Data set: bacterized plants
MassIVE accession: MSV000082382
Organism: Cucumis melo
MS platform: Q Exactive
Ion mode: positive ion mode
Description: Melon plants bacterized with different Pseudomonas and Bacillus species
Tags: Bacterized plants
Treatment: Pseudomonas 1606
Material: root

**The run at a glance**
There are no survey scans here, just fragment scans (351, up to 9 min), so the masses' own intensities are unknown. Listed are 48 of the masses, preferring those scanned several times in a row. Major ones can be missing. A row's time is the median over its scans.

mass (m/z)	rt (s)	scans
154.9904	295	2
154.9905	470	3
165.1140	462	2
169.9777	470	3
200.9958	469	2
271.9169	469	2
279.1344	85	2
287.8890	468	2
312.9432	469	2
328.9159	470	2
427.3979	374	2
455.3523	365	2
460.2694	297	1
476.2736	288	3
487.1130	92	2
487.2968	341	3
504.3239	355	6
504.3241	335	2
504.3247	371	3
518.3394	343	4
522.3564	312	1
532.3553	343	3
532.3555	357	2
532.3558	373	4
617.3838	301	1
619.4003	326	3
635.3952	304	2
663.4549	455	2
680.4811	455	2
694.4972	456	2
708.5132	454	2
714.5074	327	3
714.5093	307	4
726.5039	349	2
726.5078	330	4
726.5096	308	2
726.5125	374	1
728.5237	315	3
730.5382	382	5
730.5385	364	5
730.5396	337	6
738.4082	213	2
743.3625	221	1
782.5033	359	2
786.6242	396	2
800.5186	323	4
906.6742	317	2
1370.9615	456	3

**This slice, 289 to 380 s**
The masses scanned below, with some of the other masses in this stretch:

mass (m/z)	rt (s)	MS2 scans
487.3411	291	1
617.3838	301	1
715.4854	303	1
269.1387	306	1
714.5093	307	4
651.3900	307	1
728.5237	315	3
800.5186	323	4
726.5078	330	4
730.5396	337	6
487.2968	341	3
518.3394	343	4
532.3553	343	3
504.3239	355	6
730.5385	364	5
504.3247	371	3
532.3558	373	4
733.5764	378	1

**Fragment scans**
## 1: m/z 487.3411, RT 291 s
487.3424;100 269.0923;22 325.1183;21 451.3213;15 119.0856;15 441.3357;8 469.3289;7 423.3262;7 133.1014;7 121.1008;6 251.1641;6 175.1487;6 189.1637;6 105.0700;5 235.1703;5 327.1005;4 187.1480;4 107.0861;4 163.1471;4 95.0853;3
Tentative composition C30H47O5+.
Fragment ions: 95.0853 C7H11+; 105.0700 C8H9+; 107.0861 C8H11+; 119.0856 C9H11+; 121.1008 C9H13+; 133.1014 C10H13+; 175.1487 C13H19+; 187.1480 C14H19+; 189.1637 C14H21+; 235.1703 C15H23O2+; 251.1641 C15H23O3+; 423.3262 C29H43O2+ loss of CH2O2 + H2O; 441.3357 C29H45O3+ loss of CH2O2; 451.3213 C30H43O3+ loss of 2 H2O; 469.3289 C30H45O4+ loss of H2O; 487.3424 C30H47O5+ (precursor)

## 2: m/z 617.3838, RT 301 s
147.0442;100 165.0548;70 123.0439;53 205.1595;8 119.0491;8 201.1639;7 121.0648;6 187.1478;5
Tentative composition C39H53O6+.
Fragment ions: 119.0491 C8H7O+; 121.0648 C8H9O+; 123.0439 C7H7O2+; 147.0442 C9H7O2+; 165.0548 C9H9O3+; 187.1478 C14H19+; 201.1639 C15H21+; 205.1595 C14H21O+

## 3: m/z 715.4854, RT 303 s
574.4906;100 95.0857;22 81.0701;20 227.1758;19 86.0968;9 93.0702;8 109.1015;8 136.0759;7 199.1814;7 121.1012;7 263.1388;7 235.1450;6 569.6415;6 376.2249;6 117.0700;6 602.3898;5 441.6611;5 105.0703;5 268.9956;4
By mass alone: 121.1012 C9H13+, 117.0700 C9H9+, 109.1015 C8H13+, 95.0857 C7H11+, 93.0702 C7H9+, 86.0968 C5H12N+, 81.0701 C6H9+. No confident formula. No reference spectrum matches.

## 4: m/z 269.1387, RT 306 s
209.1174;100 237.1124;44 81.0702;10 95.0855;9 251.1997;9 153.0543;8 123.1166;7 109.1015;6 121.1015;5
Tentative composition C14H21O5+. A better scan would help confirm this.
Fragment ions: 81.0702 C6H9+; 95.0855 C7H11+; 109.1015 C8H13+; 121.1015 C9H13+; 123.1166 C9H15+; 153.0543 C8H9O3+; 209.1174 C12H17O3+ loss of C2H4O2; 237.1124 C13H17O4+ loss of CH4O

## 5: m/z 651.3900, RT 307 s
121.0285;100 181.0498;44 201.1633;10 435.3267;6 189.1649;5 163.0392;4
Tentative composition C39H55O8+.
Fragment ions: 121.0285 C7H5O2+; 163.0392 C9H7O3+; 181.0498 C9H9O4+; 189.1649 C14H21+; 201.1633 C15H21+; 435.3267 C30H43O2+

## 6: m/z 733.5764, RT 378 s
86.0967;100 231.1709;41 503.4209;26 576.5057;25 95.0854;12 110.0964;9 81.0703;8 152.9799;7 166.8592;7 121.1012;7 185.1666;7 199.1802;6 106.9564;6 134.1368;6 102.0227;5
By mass alone: 121.1012 C9H13+, 110.0964 C7H12N+, 95.0854 C7H11+, 86.0967 C5H12N+, 81.0703 C6H9+. No confident formula. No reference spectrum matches.

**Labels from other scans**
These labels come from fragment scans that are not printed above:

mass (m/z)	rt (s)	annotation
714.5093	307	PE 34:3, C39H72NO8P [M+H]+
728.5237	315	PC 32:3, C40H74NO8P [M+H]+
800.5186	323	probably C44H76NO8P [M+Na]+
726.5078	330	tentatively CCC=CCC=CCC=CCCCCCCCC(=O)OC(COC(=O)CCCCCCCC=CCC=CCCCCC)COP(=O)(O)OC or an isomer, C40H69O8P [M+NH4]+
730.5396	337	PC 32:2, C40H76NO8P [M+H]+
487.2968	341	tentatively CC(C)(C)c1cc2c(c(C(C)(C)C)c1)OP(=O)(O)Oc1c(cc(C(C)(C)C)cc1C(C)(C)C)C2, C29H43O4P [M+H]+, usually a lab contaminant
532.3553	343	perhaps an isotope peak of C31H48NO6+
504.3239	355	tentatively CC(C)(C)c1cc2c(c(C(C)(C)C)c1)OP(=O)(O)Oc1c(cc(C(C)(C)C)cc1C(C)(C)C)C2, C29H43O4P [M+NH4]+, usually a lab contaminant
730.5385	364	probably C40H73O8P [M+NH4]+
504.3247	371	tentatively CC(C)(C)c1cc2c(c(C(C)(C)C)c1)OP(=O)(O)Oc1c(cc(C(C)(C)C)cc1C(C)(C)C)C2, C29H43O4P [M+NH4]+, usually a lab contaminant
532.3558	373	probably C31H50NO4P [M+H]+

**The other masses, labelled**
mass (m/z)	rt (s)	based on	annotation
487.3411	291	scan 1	tentatively C30H47O5+
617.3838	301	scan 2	tentatively C39H53O6+
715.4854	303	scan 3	unassigned
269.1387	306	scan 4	tentatively C14H21O5+
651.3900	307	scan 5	tentatively C39H55O8+
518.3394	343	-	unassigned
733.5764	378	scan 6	unassigned